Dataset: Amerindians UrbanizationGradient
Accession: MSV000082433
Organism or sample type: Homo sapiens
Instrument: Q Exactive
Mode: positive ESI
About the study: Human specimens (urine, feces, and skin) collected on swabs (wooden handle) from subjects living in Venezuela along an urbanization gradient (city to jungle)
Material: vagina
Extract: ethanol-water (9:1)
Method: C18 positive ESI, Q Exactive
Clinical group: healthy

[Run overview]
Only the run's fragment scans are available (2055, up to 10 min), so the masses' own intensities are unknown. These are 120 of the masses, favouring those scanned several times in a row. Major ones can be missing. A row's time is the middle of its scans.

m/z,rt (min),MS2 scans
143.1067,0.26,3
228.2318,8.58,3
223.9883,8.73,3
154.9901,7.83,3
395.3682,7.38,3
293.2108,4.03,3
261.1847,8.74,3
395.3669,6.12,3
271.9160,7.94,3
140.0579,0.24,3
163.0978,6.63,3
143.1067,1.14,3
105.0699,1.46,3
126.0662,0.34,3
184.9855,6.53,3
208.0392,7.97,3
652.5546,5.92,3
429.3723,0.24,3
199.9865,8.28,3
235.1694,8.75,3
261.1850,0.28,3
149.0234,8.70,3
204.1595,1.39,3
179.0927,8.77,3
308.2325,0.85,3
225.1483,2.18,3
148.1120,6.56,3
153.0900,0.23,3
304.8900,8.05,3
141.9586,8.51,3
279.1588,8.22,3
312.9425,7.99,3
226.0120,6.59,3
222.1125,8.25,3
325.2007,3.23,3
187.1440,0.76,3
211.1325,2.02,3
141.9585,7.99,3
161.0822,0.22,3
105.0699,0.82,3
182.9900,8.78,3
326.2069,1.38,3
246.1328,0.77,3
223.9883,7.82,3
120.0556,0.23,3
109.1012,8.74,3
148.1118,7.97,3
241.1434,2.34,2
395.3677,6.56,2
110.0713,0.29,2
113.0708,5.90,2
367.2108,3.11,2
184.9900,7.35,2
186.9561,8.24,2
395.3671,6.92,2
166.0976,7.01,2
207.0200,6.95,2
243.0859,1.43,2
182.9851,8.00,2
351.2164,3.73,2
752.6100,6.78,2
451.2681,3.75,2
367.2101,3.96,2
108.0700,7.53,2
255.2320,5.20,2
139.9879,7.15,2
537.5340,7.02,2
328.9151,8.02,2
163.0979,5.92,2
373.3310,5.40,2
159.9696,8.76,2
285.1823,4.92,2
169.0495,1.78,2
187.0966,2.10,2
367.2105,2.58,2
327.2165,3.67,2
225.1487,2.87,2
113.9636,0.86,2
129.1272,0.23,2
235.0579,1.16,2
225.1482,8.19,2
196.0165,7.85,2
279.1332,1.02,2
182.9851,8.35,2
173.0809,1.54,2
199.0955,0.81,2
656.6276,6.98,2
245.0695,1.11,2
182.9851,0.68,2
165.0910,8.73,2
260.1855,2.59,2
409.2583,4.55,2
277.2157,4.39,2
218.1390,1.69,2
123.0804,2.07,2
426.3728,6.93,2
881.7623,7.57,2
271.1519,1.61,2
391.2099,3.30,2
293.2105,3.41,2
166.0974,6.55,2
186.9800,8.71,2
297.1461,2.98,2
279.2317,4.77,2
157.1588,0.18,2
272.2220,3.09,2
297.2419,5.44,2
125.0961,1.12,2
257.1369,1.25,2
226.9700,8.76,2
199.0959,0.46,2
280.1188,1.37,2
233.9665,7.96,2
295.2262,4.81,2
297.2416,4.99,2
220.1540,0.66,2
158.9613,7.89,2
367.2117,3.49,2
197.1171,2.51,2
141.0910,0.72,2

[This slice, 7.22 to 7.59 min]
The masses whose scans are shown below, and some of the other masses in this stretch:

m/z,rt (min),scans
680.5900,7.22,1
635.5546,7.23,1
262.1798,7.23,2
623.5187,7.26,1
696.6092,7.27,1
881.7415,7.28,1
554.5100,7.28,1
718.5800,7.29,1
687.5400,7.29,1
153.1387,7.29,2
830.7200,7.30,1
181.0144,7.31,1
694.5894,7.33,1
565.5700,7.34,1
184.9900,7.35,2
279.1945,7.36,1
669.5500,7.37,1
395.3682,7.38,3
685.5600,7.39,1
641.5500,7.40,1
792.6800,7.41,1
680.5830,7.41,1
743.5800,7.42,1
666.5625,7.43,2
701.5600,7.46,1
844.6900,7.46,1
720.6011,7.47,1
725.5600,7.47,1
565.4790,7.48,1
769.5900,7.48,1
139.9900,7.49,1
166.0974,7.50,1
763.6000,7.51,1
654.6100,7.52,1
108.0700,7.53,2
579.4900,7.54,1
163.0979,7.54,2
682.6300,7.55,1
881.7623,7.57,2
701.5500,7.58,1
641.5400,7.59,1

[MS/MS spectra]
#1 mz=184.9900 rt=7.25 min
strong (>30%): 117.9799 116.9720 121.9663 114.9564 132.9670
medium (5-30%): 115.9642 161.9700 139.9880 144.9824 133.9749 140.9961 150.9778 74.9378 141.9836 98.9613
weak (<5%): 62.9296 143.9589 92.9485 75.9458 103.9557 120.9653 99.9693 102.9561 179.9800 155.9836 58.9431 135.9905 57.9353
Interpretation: Reads as inorganic or metal-containing ion.

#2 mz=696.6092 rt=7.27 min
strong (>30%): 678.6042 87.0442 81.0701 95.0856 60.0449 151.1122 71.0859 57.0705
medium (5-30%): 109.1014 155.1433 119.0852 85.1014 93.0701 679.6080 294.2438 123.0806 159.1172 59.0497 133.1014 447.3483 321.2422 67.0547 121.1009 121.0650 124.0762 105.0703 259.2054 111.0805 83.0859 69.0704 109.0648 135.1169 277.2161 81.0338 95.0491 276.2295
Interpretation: Best ion formula, uncertain: C42H82NO6+.
Peak assignments:
- m/z 678.6042 C42H80NO5+
- m/z 321.2422 C20H33O3+
- m/z 294.2438 C18H32NO2+
- m/z 277.2161 C18H29O2+
- m/z 259.2054 C18H27O+
- m/z 159.1172 C12H15+
- m/z 155.1433 C10H19O+
- m/z 151.1122 C10H15O+
- m/z 135.1169 C10H15+
- m/z 124.0762 C7H10NO+
- m/z 121.0650 C8H9O+
- m/z 119.0852 C9H11+
- m/z 111.0805 C7H11O+
- m/z 109.1014 C8H13+
- m/z 109.0648 C7H9O+
- m/z 105.0703 C8H9+
- m/z 95.0856 C7H11+
- m/z 95.0491 C6H7O+
- m/z 93.0701 C7H9+
- m/z 87.0442 C4H7O2+
- m/z 85.1014 C6H13+
- m/z 83.0859 C6H11+
- m/z 81.0701 C6H9+
- m/z 81.0338 C5H5O+
- m/z 71.0859 C5H11+
- m/z 69.0704 C5H9+
- m/z 67.0547 C5H7+
- m/z 60.0449 C2H6NO+
- m/z 59.0497 C3H7O+
- m/z 57.0705 C4H9+

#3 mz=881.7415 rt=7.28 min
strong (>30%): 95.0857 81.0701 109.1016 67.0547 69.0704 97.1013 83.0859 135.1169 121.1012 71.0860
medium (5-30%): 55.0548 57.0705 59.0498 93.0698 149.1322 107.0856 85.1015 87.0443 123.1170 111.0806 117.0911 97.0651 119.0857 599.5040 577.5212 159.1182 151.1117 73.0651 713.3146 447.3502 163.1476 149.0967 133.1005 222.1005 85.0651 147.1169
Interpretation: Fragments with one fitting formula: 163.1476 C12H19+, 149.1322 C11H17+, 149.0967 C10H13O+, 147.1169 C11H15+, 135.1169 C10H15+, 123.1170 C9H15+, 119.0857 C9H11+, 109.1016 C8H13+, 107.0856 C8H11+, 97.1013 C7H13+, 97.0651 C6H9O+, 95.0857 C7H11+, 93.0698 C7H9+, 87.0443 C4H7O2+, 85.1015 C6H13+, 85.0651 C5H9O+, 83.0859 C6H11+, 81.0701 C6H9+, 73.0651 C4H9O+, 71.0860 C5H11+, 69.0704 C5H9+, 67.0547 C5H7+, 59.0498 C3H7O+, 57.0705 C4H9+, 55.0548 C4H7+. No formula scored well. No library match.

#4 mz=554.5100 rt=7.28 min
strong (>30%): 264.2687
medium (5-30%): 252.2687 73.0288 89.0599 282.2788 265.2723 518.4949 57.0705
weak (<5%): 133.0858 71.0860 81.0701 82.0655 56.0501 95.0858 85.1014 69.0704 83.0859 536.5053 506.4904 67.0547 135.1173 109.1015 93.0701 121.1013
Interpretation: Likely the lipid Cer 34:1;O3 (C34H67NO4, [M+H]+).
Peak assignments:
- m/z 518.4949 C34H64NO2+
- m/z 282.2788 C18H36NO+
- m/z 264.2687 C18H34N+
- m/z 252.2687 C17H34N+
- m/z 81.0701 C6H9+
- m/z 73.0288 C3H5O2+
- m/z 71.0860 C5H11+
- m/z 57.0705 C4H9+

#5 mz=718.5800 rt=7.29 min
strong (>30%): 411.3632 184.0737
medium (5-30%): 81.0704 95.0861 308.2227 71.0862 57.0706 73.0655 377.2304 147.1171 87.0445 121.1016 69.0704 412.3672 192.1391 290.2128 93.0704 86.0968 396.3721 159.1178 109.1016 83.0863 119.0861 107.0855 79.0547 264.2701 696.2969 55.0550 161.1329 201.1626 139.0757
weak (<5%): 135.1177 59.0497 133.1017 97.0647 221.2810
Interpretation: Fragments with one fitting formula: 161.1329 C12H17+, 159.1178 C12H15+, 147.1171 C11H15+, 119.0861 C9H11+, 109.1016 C8H13+, 107.0855 C8H11+, 95.0861 C7H11+, 93.0704 C7H9+, 87.0445 C4H7O2+, 86.0968 C5H12N+, 83.0863 C6H11+, 81.0704 C6H9+, 79.0547 C6H7+, 73.0655 C4H9O+, 71.0862 C5H11+, 69.0704 C5H9+, 57.0706 C4H9+, 55.0550 C4H7+. No formula scored well. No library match.

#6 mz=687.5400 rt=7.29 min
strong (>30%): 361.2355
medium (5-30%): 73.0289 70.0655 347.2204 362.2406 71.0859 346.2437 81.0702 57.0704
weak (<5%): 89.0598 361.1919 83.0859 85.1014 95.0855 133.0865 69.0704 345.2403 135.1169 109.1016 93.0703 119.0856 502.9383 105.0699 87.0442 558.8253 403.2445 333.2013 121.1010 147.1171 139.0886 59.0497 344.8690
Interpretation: Fragments with one fitting formula: 81.0702 C6H9+, 73.0289 C3H5O2+, 71.0859 C5H11+, 70.0655 C4H8N+, 57.0704 C4H9+. Candidate ion formulas, none certain: C38H76N2O6P+ 0.09. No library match.

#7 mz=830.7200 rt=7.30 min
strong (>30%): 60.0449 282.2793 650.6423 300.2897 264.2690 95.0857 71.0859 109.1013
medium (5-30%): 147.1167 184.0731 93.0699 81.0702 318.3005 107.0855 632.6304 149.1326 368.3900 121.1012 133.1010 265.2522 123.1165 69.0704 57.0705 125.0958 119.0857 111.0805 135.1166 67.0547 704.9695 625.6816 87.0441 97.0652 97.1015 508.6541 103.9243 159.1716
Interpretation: Fragments with one fitting formula: 149.1326 C11H17+, 147.1167 C11H15+, 135.1166 C10H15+, 123.1165 C9H15+, 119.0857 C9H11+, 109.1013 C8H13+, 107.0855 C8H11+, 97.1015 C7H13+, 97.0652 C6H9O+, 95.0857 C7H11+, 93.0699 C7H9+, 87.0441 C4H7O2+, 81.0702 C6H9+, 71.0859 C5H11+, 69.0704 C5H9+, 67.0547 C5H7+, 60.0449 C2H6NO+, 57.0705 C4H9+. No formula scored well. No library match.

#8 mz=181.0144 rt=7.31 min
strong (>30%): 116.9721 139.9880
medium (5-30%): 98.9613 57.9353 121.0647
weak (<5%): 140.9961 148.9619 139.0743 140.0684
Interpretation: Reads as inorganic or metal-containing ion.

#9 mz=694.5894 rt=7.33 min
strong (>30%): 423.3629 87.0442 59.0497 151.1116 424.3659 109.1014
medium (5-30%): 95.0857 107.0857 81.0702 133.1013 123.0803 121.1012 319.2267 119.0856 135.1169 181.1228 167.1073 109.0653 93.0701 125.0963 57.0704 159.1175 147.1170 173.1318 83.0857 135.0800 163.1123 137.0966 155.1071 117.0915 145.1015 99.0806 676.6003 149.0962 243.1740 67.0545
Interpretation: Fragments with one fitting formula: 163.1123 C11H15O+, 159.1175 C12H15+, 155.1071 C9H15O2+, 147.1170 C11H15+, 145.1015 C11H13+, 137.0966 C9H13O+, 135.1169 C10H15+, 119.0856 C9H11+, 117.0915 C6H13O2+, 109.1014 C8H13+, 109.0653 C7H9O+, 107.0857 C8H11+, 95.0857 C7H11+, 93.0701 C7H9+, 87.0442 C4H7O2+, 83.0857 C6H11+, 81.0702 C6H9+, 67.0545 C5H7+, 59.0497 C3H7O+, 57.0704 C4H9+. No formula scored well. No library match.

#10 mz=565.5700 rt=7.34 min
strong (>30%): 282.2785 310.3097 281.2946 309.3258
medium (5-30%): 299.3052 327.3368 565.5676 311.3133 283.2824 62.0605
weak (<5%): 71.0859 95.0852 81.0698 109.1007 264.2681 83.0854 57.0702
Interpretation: Likely N-[2-(hexadecanoylamino)ethyl]octadecanamide, CCCCCCCCCCCCCCCCCC(=O)NCCNC(=O)CCCCCCCCCCCCCCC or a close isomer (C36H72N2O2, [M+H]+). Class: Fatty Acyls.
Peak assignments:
- m/z 565.5676 precursor
- m/z 327.3368 C20H43N2O+
- m/z 310.3097 C20H40NO+
- m/z 309.3258 C20H41N2+
- m/z 299.3052 C18H39N2O+
- m/z 282.2785 C18H36NO+
- m/z 281.2946 C18H37N2+
- m/z 62.0605 C2H8NO+

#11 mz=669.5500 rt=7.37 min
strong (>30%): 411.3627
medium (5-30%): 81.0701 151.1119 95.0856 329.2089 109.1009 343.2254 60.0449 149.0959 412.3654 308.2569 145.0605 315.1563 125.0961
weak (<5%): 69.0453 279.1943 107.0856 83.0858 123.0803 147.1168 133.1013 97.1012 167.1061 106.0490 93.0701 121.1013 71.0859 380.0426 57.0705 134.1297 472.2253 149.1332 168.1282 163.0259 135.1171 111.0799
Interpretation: Fragments with one fitting formula: 145.0605 C5H9N2O3+, 109.1009 C8H13+, 95.0856 C7H11+, 81.0701 C6H9+, 60.0449 C2H6NO+. No formula scored well. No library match.

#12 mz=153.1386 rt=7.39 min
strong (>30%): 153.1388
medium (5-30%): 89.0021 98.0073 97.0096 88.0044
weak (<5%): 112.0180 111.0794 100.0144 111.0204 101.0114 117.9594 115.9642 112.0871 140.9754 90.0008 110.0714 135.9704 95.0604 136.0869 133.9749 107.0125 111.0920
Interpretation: Composition C9H17N2+; not identified further. A better scan would help confirm this.

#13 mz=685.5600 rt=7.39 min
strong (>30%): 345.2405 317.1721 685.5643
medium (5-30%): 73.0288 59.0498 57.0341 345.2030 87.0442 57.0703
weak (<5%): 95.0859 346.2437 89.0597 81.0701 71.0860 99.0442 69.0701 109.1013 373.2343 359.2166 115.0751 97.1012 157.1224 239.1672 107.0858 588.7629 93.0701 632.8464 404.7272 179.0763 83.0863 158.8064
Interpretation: Fragments with one fitting formula: 87.0442 C4H7O2+, 73.0288 C3H5O2+, 59.0498 C3H7O+, 57.0703 C4H9+, 57.0341 C3H5O+. Candidate ion formulas, none certain: C38H78NaO8+ 0.17. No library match.

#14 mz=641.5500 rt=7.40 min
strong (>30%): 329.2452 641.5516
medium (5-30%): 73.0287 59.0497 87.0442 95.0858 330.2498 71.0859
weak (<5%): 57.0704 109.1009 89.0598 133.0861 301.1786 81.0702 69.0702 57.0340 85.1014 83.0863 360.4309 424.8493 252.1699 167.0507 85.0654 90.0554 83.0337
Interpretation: [M+Na]+ of C40H74O4; a weak lead is 10-icosanoyloxyicosa-11,14-dienoic acid, CCCCCC=CCC=CC(CCCCCCCCC(=O)O)OC(=O)CCCCCCCCCCCCCCCCCCC or something close to it.
Peak assignments:
- m/z 641.5516 precursor
- m/z 329.2452 C20H34NaO2+
- m/z 109.1009 C8H13+
- m/z 95.0858 C7H11+
- m/z 87.0442 C4H7O2+
- m/z 73.0287 C3H5O2+
- m/z 71.0859 C5H11+
- m/z 59.0497 C3H7O+
- m/z 57.0704 C4H9+

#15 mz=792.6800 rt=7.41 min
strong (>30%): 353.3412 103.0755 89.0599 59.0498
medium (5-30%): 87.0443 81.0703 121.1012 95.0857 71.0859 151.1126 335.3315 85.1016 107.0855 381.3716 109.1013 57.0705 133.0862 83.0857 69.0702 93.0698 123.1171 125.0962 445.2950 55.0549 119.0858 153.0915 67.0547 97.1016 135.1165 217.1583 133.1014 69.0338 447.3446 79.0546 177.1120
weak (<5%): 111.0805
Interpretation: Fragments with one fitting formula: 151.1126 C10H15O+, 135.1165 C10H15+, 123.1171 C9H15+, 119.0858 C9H11+, 109.1013 C8H13+, 107.0855 C8H11+, 97.1016 C7H13+, 95.0857 C7H11+, 93.0698 C7H9+, 89.0599 C4H9O2+, 87.0443 C4H7O2+, 85.1016 C6H13+, 83.0857 C6H11+, 81.0703 C6H9+, 79.0546 C6H7+, 71.0859 C5H11+, 69.0702 C5H9+, 69.0338 C4H5O+, 67.0547 C5H7+, 59.0498 C3H7O+, 57.0705 C4H9+, 55.0549 C4H7+. No formula scored well. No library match.

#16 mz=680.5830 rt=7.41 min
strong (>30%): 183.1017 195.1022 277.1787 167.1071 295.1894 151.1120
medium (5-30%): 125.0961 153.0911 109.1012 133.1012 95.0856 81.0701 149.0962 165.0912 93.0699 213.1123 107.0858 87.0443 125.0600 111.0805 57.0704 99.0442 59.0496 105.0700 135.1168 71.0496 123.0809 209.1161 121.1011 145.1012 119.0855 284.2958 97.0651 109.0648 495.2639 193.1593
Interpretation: Candidate ion formulas, none certain: C41H78NO6+ 0.85. The first would be C41H74O6 as [M+NH4]+. Under C41H78NO6+: fragment formulas: 295.1894 C17H27O4+, 284.2958 C18H38NO+, 277.1787 C17H25O3+, 213.1123 C11H17O4+, 195.1022 C11H15O3+, 193.1593 C13H21O+, 183.1017 C10H15O3+, 167.1071 C10H15O2+, 165.0912 C10H13O2+, 153.0911 C9H13O2+, 151.1120 C10H15O+, 149.0962 C10H13O+, 145.1012 C11H13+, 135.1168 C10H15+, 125.0600 C7H9O2+, 119.0855 C9H11+, 111.0805 C7H11O+, 109.1012 C8H13+, 109.0648 C7H9O+, 107.0858 C8H11+, 105.0700 C8H9+, 99.0442 C5H7O2+, 97.0651 C6H9O+, 95.0856 C7H11+, 93.0699 C7H9+, 87.0443 C4H7O2+, 81.0701 C6H9+, 71.0496 C4H7O+, 59.0496 C3H7O+, 57.0704 C4H9+. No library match.

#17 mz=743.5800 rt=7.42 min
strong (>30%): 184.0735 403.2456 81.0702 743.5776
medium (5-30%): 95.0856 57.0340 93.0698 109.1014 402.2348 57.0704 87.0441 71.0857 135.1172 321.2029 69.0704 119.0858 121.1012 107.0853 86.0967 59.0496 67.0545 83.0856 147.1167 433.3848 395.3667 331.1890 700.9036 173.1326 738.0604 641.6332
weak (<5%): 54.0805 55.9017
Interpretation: Fragments with one fitting formula: 173.1326 C13H17+, 147.1167 C11H15+, 135.1172 C10H15+, 119.0858 C9H11+, 109.1014 C8H13+, 107.0853 C8H11+, 95.0856 C7H11+, 93.0698 C7H9+, 87.0441 C4H7O2+, 86.0967 C5H12N+, 83.0856 C6H11+, 81.0702 C6H9+, 71.0857 C5H11+, 69.0704 C5H9+, 67.0545 C5H7+, 59.0496 C3H7O+, 57.0704 C4H9+, 57.0340 C3H5O+. No formula scored well. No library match.

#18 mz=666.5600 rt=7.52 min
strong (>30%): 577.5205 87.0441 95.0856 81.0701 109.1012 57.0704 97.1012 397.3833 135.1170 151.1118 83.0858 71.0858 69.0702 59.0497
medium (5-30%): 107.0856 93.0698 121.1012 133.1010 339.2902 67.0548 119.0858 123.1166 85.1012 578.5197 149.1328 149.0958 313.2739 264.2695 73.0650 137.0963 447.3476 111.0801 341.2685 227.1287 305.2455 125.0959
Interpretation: Fragments with one fitting formula: 149.1328 C11H17+, 137.0963 C9H13O+, 135.1170 C10H15+, 123.1166 C9H15+, 119.0858 C9H11+, 109.1012 C8H13+, 107.0856 C8H11+, 97.1012 C7H13+, 95.0856 C7H11+, 93.0698 C7H9+, 87.0441 C4H7O2+, 85.1012 C6H13+, 83.0858 C6H11+, 81.0701 C6H9+, 73.0650 C4H9O+, 71.0858 C5H11+, 69.0702 C5H9+, 67.0548 C5H7+, 59.0497 C3H7O+, 57.0704 C4H9+. Candidate ion formulas, none certain: C40H77NO4P+ 0.09. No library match.

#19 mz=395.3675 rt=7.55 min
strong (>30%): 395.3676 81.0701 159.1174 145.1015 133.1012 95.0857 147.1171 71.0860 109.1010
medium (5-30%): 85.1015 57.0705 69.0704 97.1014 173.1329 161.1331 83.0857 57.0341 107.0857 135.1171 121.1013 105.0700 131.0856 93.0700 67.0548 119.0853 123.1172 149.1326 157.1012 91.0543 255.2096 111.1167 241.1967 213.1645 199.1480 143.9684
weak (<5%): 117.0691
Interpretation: Likely formula C29H50O2 ([M+H-2H2O]+, ion C29H47+). Class: Steroids and steroid derivatives.
Peak assignments:
- m/z 395.3676 precursor
- m/z 255.2096 C19H27+
- m/z 241.1967 C18H25+
- m/z 213.1645 C16H21+
- m/z 199.1480 C15H19+
- m/z 173.1329 C13H17+
- m/z 161.1331 C12H17+
- m/z 159.1174 C12H15+
- m/z 157.1012 C12H13+
- m/z 149.1326 C11H17+
- m/z 147.1171 C11H15+
- m/z 145.1015 C11H13+
- m/z 135.1171 C10H15+
- m/z 131.0856 C10H11+
- m/z 123.1172 C9H15+
- m/z 119.0853 C9H11+
- m/z 117.0691 C9H9+
- m/z 111.1167 C8H15+
- m/z 109.1010 C8H13+
- m/z 107.0857 C8H11+
- m/z 105.0700 C8H9+
- m/z 97.1014 C7H13+
- m/z 95.0857 C7H11+
- m/z 93.0700 C7H9+
- m/z 91.0543 C7H7+
- m/z 85.1015 C6H13+
- m/z 83.0857 C6H11+
- m/z 81.0701 C6H9+
- m/z 71.0860 C5H11+
- m/z 69.0704 C5H9+
- m/z 67.0548 C5H7+
- m/z 57.0705 C4H9+

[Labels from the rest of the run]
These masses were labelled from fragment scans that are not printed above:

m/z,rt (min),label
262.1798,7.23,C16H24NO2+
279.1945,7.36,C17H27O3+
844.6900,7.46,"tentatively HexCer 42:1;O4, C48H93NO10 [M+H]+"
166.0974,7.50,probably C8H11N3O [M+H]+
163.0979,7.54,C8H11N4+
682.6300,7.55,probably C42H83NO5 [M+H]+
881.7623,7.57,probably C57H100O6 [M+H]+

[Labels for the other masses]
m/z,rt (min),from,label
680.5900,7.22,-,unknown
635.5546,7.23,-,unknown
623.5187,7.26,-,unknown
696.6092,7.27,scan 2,tentatively C42H82NO6+
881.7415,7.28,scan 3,unknown
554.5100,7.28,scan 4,"likely Cer 34:1;O3, C34H67NO4 [M+H]+"
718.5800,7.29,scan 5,unknown
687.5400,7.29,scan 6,unknown
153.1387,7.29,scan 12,probably C9H17N2+
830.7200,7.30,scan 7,unknown
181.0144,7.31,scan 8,probably an inorganic or metal-containing ion
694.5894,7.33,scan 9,unknown
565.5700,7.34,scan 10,"likely N-[2-(hexadecanoylamino)ethyl]octadecanamide or an isomer, C36H72N2O2 [M+H]+, usually a lab contaminant"
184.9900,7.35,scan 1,probably an inorganic or metal-containing ion
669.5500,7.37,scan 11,unknown
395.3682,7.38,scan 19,probably C29H50O2 [M+H-2H2O]+
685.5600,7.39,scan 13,unknown
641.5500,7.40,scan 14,"tentatively 10-icosanoyloxyicosa-11,14-dienoic acid or an isomer, C40H74O4 [M+Na]+"
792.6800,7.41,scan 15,unknown
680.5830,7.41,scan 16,unknown
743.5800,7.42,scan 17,unknown
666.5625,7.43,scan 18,unknown
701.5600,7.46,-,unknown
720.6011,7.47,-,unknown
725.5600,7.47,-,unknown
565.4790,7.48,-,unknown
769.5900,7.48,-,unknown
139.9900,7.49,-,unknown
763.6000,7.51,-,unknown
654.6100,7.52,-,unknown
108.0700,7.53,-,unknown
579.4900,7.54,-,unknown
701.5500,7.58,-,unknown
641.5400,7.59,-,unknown